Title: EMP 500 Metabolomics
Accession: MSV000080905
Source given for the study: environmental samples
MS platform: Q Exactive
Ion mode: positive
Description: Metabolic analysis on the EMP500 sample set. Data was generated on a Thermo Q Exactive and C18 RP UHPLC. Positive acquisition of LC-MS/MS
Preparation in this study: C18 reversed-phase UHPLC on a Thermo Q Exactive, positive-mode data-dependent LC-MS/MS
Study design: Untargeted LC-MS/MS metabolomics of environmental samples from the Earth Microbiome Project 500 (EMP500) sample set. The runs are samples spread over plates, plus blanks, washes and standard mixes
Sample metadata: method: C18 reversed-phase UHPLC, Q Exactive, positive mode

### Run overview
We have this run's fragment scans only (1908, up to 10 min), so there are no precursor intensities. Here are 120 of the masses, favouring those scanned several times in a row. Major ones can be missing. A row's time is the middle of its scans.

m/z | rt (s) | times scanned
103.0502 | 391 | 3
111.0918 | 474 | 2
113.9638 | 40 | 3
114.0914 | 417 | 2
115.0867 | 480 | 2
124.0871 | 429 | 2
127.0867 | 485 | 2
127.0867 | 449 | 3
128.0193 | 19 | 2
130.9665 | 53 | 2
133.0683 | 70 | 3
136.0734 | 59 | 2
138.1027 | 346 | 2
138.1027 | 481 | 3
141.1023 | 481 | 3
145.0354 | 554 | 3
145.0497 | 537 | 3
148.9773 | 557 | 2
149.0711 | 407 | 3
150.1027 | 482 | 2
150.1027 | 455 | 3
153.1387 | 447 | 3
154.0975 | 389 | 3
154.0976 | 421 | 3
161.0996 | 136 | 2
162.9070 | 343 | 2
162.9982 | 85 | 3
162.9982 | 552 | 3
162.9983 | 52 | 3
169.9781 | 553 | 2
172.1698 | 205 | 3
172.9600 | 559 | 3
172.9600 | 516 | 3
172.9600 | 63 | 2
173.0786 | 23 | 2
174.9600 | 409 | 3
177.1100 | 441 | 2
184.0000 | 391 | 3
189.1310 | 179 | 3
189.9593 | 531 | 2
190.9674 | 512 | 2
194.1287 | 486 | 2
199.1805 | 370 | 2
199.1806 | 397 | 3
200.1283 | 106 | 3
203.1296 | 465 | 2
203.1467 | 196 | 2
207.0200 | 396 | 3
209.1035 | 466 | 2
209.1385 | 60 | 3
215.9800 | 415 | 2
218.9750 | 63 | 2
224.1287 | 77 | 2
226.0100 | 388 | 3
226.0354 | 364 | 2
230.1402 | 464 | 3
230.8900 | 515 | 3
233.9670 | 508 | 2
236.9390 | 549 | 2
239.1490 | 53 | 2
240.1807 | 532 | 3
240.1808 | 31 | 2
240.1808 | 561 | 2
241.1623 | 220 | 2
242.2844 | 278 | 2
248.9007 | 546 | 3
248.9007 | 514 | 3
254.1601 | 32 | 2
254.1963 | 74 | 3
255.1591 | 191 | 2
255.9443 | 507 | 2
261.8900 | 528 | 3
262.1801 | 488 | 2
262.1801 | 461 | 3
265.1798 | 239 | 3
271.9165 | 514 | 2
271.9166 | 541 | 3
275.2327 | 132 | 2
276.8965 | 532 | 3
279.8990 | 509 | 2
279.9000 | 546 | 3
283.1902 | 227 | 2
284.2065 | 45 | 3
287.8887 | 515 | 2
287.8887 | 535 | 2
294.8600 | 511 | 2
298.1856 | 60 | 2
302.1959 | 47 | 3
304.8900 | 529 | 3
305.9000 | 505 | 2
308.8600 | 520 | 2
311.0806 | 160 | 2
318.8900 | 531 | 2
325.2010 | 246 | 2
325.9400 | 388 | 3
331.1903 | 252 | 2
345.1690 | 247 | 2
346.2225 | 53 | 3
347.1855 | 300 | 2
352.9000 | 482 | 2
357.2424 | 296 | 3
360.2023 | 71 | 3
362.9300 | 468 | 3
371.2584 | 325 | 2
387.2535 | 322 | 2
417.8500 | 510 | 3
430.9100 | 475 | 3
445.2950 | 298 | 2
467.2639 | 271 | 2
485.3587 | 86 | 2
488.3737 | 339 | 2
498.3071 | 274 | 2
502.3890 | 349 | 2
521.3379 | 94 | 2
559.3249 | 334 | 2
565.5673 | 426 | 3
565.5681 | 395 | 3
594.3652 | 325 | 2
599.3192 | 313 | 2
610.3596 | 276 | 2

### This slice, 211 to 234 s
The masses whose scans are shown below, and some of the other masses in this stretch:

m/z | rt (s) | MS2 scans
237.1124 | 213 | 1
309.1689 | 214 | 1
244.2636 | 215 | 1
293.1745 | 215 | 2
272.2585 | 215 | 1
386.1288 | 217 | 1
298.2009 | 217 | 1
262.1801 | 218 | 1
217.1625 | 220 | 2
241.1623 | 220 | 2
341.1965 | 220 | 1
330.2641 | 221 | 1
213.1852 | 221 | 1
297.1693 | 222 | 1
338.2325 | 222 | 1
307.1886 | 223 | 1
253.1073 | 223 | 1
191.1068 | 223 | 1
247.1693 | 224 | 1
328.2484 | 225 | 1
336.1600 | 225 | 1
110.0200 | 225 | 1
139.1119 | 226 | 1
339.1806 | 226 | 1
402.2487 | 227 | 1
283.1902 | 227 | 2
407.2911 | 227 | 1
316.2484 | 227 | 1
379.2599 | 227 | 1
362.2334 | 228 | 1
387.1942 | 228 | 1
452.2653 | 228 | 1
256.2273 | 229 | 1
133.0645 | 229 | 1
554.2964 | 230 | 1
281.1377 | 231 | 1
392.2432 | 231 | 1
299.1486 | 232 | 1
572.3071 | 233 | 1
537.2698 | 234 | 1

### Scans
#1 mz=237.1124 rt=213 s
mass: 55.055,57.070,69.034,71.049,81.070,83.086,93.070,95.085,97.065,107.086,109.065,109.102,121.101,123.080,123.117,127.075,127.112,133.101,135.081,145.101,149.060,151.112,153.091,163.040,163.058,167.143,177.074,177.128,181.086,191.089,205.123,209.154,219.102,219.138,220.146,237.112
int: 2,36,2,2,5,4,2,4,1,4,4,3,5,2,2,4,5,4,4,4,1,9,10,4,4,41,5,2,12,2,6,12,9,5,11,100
C13H17O4+; most likely C13H16O4 as [M+H]+. No structure assigned.
Annotated peaks: 55.055: C4H7+; 57.070: C4H9+; 69.034: C4H5O+; 71.049: C4H7O+; 81.070: C6H9+; 83.086: C6H11+; 95.085: C7H11+; 107.086: C8H11+; 109.065: C7H9O+; 109.102: C8H13+; 121.101: C9H13+; 127.075: C7H11O2+; 133.101: C10H13+; 135.081: C9H11O+; 145.101: C11H13+; 151.112: C10H15O+; 153.091: C9H13O2+; 163.040: C9H7O3+; 181.086: C10H13O3+; 219.102: C13H15O3+; 237.112: C13H17O4+ (precursor)

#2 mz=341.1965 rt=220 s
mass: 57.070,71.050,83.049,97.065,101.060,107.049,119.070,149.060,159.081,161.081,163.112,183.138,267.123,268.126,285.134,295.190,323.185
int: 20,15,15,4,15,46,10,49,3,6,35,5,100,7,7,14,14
The ion is C18H29O6+. Class: Benzene and substituted derivatives.
Annotated peaks: 57.070: C4H9+; 71.050: C4H7O+; 83.049: C5H7O+; 97.065: C6H9O+; 101.060: C5H9O2+; 107.049: C7H7O+; 119.070: C5H11O3+; 149.060: C9H9O2+; 161.081: C7H13O4+; 163.112: C11H15O+; 183.138: C11H19O2+; 267.123: C14H19O5+; 285.134: C14H21O6+; 295.190: C17H27O4+; 323.185: C18H27O5+

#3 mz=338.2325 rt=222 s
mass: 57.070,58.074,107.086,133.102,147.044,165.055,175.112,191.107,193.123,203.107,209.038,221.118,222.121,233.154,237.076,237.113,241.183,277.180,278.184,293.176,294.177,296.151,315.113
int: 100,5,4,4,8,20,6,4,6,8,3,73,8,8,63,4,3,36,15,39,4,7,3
The ion is C19H32NO4+.
Annotated peaks: 57.070: C4H9+; 133.102: C10H13+; 147.044: C9H7O2+; 165.055: C9H9O3+; 175.112: C12H15O+; 193.123: C12H17O2+; 221.118: C13H17O3+; 233.154: C15H21O2+; 237.113: C13H17O4+; 277.180: C17H25O3+; 293.176: C17H25O4+

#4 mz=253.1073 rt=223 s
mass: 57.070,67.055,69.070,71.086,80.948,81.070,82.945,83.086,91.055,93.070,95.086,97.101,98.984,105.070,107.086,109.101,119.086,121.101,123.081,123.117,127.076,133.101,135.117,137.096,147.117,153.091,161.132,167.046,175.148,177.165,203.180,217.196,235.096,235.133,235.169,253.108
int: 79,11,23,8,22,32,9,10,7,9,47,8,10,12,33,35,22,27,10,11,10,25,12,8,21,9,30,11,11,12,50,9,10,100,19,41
Best ion formula, uncertain: C13H17O5+.
Annotated peaks: 57.070: C4H9+; 67.055: C5H7+; 69.070: C5H9+; 71.086: C5H11+; 81.070: C6H9+; 83.086: C6H11+; 91.055: C7H7+; 93.070: C7H9+; 95.086: C7H11+; 97.101: C7H13+; 105.070: C8H9+; 107.086: C8H11+; 109.101: C8H13+; 119.086: C9H11+; 121.101: C9H13+; 123.081: C8H11O+; 123.117: C9H15+; 127.076: C7H11O2+; 133.101: C10H13+; 135.117: C10H15+; 137.096: C9H13O+; 147.117: C11H15+; 153.091: C9H13O2+; 235.096: C13H15O4+; 253.108: C13H17O5+ (precursor)

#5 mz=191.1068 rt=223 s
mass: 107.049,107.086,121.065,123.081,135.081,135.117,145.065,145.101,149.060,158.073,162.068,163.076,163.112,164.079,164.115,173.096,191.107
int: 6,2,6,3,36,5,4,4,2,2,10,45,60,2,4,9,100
The ion is C12H15O2+.
Annotated peaks: 107.049: C7H7O+; 107.086: C8H11+; 121.065: C8H9O+; 123.081: C8H11O+; 135.081: C9H11O+; 135.117: C10H15+; 145.065: C10H9O+; 145.101: C11H13+; 162.068: C10H10O2+•; 163.076: C10H11O2+; 163.112: C11H15O+; 173.096: C12H13O+; 191.107: C12H15O2+ (precursor)

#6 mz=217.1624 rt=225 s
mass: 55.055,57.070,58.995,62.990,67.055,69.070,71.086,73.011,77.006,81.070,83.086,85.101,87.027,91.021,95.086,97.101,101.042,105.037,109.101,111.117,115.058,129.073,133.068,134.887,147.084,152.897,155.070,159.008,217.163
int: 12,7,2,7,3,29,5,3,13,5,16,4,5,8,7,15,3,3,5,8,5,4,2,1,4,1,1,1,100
C12H25OS+; most likely C12H24OS as [M+H]+. No structure assigned.
Candidates for C12H24OS [M+H]+, with the chance of each: CCCCCCCCCCCC=S=O (in silico): 0.10; not listed: 0.90
Annotated peaks: 55.055: C4H7+; 57.070: C4H9+; 58.995: C2H3S+; 62.990: CH3OS+; 67.055: C5H7+; 69.070: C5H9+; 71.086: C5H11+; 73.011: C3H5S+; 77.006: C2H5OS+; 81.070: C6H9+; 83.086: C6H11+; 85.101: C6H13+; 87.027: C4H7S+; 91.021: C3H7OS+; 95.086: C7H11+; 97.101: C7H13+; 101.042: C5H9S+; 105.037: C4H9OS+; 109.101: C8H13+; 111.117: C8H15+; 115.058: C6H11S+; 129.073: C7H13S+; 133.068: C6H13OS+; 147.084: C7H15OS+; 217.163: C12H25OS+ (precursor)

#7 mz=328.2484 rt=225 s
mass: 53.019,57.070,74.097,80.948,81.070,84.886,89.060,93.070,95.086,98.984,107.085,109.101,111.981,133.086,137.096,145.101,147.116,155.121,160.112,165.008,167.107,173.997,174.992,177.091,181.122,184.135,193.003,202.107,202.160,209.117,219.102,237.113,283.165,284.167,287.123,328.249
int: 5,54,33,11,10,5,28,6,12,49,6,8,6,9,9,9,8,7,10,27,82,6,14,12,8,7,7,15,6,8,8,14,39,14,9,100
The ion is C18H34NO4+.
Annotated peaks: 57.070: C4H9+; 81.070: C6H9+; 93.070: C7H9+; 95.086: C7H11+; 107.085: C8H11+; 109.101: C8H13+; 137.096: C9H13O+; 145.101: C11H13+; 147.116: C11H15+; 160.112: C11H14N+; 167.107: C10H15O2+; 177.091: C11H13O2+; 181.122: C11H17O2+; 202.107: C9H16NO4+; 328.249: C18H34NO4+ (precursor)

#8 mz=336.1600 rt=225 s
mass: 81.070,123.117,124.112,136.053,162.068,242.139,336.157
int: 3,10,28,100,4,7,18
Formula only (level 4): ion C21H22NO3+; adduct uncertain.
Annotated peaks: 123.117: C9H15+; 124.112: C8H14N+; 136.053: C8H8O2+•; 336.157: C21H22NO3+ (precursor)

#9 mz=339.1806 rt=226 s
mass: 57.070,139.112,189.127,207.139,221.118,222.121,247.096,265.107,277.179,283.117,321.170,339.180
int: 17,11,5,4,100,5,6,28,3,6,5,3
Ion C18H27O6+; neutral C18H26O6, RDBE 6; structure open.
Annotated peaks: 57.070: C4H9+; 139.112: C9H15O+; 189.127: C13H17O+; 207.139: C13H19O2+; 221.118: C13H17O3+; 265.107: C14H17O5+; 283.117: C14H19O6+; 321.170: C18H25O5+; 339.180: C18H27O6+ (precursor)

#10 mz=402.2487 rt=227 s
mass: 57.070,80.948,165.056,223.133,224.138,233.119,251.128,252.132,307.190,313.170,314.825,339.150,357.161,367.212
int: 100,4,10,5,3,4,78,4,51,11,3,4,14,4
Best ion formula, uncertain: C20H36NO7+. This spectrum alone may not be enough to confirm it.
Annotated peaks: 57.070: C4H9+; 165.056: C9H9O3+; 223.133: C13H19O3+; 307.190: C18H27O4+

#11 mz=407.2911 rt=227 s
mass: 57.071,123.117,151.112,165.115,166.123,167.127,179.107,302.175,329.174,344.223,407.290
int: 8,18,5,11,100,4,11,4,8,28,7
Ranked ion formulas (unconfirmed): C23H39N2O4+, score 0.50. If right, neutral C23H38N2O4, [M+H]+. Under C23H39N2O4+: fragments: 344.223 C21H30NO3+, 179.107 C11H15O2+, 166.123 C10H16NO+, 151.112 C10H15O+, 123.117 C9H15+, 57.071 C4H9+.

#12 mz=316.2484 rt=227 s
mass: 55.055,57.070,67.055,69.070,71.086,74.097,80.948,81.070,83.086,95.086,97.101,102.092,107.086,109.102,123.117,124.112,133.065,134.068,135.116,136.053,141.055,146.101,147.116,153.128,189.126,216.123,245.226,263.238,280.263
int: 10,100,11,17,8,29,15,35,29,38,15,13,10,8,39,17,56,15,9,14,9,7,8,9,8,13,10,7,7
The ion is C17H34NO4+.
Annotated peaks: 55.055: C4H7+; 57.070: C4H9+; 67.055: C5H7+; 69.070: C5H9+; 71.086: C5H11+; 81.070: C6H9+; 83.086: C6H11+; 95.086: C7H11+; 97.101: C7H13+; 107.086: C8H11+; 109.102: C8H13+; 123.117: C9H15+; 133.065: C9H9O+; 135.116: C10H15+; 136.053: C8H8O2+•; 141.055: C7H9O3+; 147.116: C11H15+; 153.128: C10H17O+; 216.123: C10H18NO4+

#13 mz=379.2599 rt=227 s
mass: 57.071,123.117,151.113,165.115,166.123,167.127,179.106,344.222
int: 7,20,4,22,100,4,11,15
Precursor loses H2O + NH3 to 344.222. Ranked ion formulas (unconfirmed): C21H35N2O4+, score 0.75. If right, neutral C21H34N2O4, [M+H]+. Under C21H35N2O4+: peaks explained: 344.222 C21H30NO3+, 179.106 C11H15O2+, 166.123 C10H16NO+, 123.117 C9H15+, 57.071 C4H9+.

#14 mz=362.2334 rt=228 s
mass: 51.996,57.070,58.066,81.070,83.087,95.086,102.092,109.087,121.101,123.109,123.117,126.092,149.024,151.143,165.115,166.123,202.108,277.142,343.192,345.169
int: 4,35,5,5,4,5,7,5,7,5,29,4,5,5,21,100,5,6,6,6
Best ion formula, uncertain: C21H32NO4+.
Annotated peaks: 57.070: C4H9+; 58.066: C3H8N+; 81.070: C6H9+; 83.087: C6H11+; 95.086: C7H11+; 102.092: C5H12NO+; 121.101: C9H13+; 123.117: C9H15+; 149.024: C8H5O3+; 165.115: C10H15NO+•; 166.123: C10H16NO+; 202.108: C9H16NO4+

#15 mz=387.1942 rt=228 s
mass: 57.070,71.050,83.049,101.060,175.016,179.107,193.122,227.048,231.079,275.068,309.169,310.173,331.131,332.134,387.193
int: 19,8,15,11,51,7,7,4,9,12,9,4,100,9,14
Best ion formula, uncertain: C21H27N2O5+.
Annotated peaks: 57.070: C4H9+; 71.050: C4H7O+; 83.049: C5H7O+; 101.060: C5H9O2+; 179.107: C11H15O2+; 193.122: C12H17O2+; 275.068: C13H11N2O5+; 309.169: C17H25O5+; 331.131: C17H19N2O5+; 387.193: C21H27N2O5+ (precursor)

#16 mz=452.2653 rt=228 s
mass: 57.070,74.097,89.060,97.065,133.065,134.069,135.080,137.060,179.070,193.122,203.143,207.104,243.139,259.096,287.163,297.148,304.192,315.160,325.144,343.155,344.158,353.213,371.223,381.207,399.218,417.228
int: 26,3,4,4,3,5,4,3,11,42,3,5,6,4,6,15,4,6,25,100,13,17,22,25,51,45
C24H38NO7+; most likely C24H34O7 as [M+NH4]+. No structure assigned.
Annotated peaks: 57.070: C4H9+; 179.070: C10H11O3+; 193.122: C12H17O2+; 243.139: C16H19O2+; 287.163: C18H23O3+; 353.213: C23H29O3+; 371.223: C23H31O4+; 381.207: C24H29O4+; 399.218: C24H31O5+; 417.228: C24H33O6+

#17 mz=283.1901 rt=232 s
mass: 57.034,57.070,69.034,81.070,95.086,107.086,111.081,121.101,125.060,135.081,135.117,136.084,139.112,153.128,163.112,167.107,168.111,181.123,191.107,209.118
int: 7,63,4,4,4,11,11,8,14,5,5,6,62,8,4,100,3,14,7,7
C16H27O4+; most likely C16H26O4 as [M+H]+. No structure assigned.
Annotated peaks: 57.034: C3H5O+; 57.070: C4H9+; 81.070: C6H9+; 107.086: C8H11+; 111.081: C7H11O+; 121.101: C9H13+; 125.060: C7H9O2+; 135.081: C9H11O+; 135.117: C10H15+; 139.112: C9H15O+; 153.128: C10H17O+; 167.107: C10H15O2+; 181.123: C11H17O2+; 209.118: C12H17O3+

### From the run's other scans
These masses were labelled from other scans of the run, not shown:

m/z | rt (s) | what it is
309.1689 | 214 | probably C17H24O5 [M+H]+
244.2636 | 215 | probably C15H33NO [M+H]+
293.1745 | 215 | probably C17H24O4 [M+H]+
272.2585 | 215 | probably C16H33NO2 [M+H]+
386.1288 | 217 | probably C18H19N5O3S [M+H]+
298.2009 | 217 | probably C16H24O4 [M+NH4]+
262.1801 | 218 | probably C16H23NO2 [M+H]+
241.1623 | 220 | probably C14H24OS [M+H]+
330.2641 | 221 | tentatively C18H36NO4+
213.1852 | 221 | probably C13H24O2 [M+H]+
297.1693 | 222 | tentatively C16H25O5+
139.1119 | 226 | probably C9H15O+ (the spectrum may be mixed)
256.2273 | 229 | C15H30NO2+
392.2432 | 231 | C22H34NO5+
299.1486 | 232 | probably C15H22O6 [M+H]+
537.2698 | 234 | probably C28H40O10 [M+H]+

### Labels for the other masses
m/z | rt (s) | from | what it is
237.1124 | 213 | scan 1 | probably C13H16O4 [M+H]+
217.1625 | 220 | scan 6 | probably C12H24OS [M+H]+
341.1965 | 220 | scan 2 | C18H29O6+
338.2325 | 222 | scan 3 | C19H32NO4+
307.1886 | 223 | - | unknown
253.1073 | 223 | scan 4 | tentatively C13H17O5+
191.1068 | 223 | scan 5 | C12H15O2+
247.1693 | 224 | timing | probably [M+H-2H2O]+ of the molecule that gives 283.1902 (C16H26O4)
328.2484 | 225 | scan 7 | C18H34NO4+
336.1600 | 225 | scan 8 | C21H22NO3+
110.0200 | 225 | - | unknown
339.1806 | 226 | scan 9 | C18H27O6+
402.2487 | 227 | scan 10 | tentatively C20H36NO7+
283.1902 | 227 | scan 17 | probably C16H26O4 [M+H]+
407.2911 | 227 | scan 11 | unknown
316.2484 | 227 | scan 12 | C17H34NO4+
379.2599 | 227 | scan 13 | unknown
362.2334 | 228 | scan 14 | tentatively C21H32NO4+
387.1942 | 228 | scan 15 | tentatively C21H27N2O5+
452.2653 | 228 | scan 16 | probably C24H34O7 [M+NH4]+
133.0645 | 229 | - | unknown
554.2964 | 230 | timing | probably [M+NH4]+ of the molecule that gives 537.2698 (C28H40O10)
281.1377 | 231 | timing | probably [M+H-H2O]+ of the molecule that gives 299.1486 (C15H22O6)
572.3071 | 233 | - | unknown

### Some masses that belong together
- At 227 s, 2 masses probably come from one molecule, C16H26O4: 283.1902 [M+H]+ and 247.1693 [M+H-2H2O]+.
- At 232 s, 2 masses probably come from one molecule, C15H22O6: 299.1486 [M+H]+ and 281.1377 [M+H-H2O]+.
- At 234 s, 2 masses probably come from one molecule, C28H40O10: 537.2698 [M+H]+ and 554.2964 [M+NH4]+.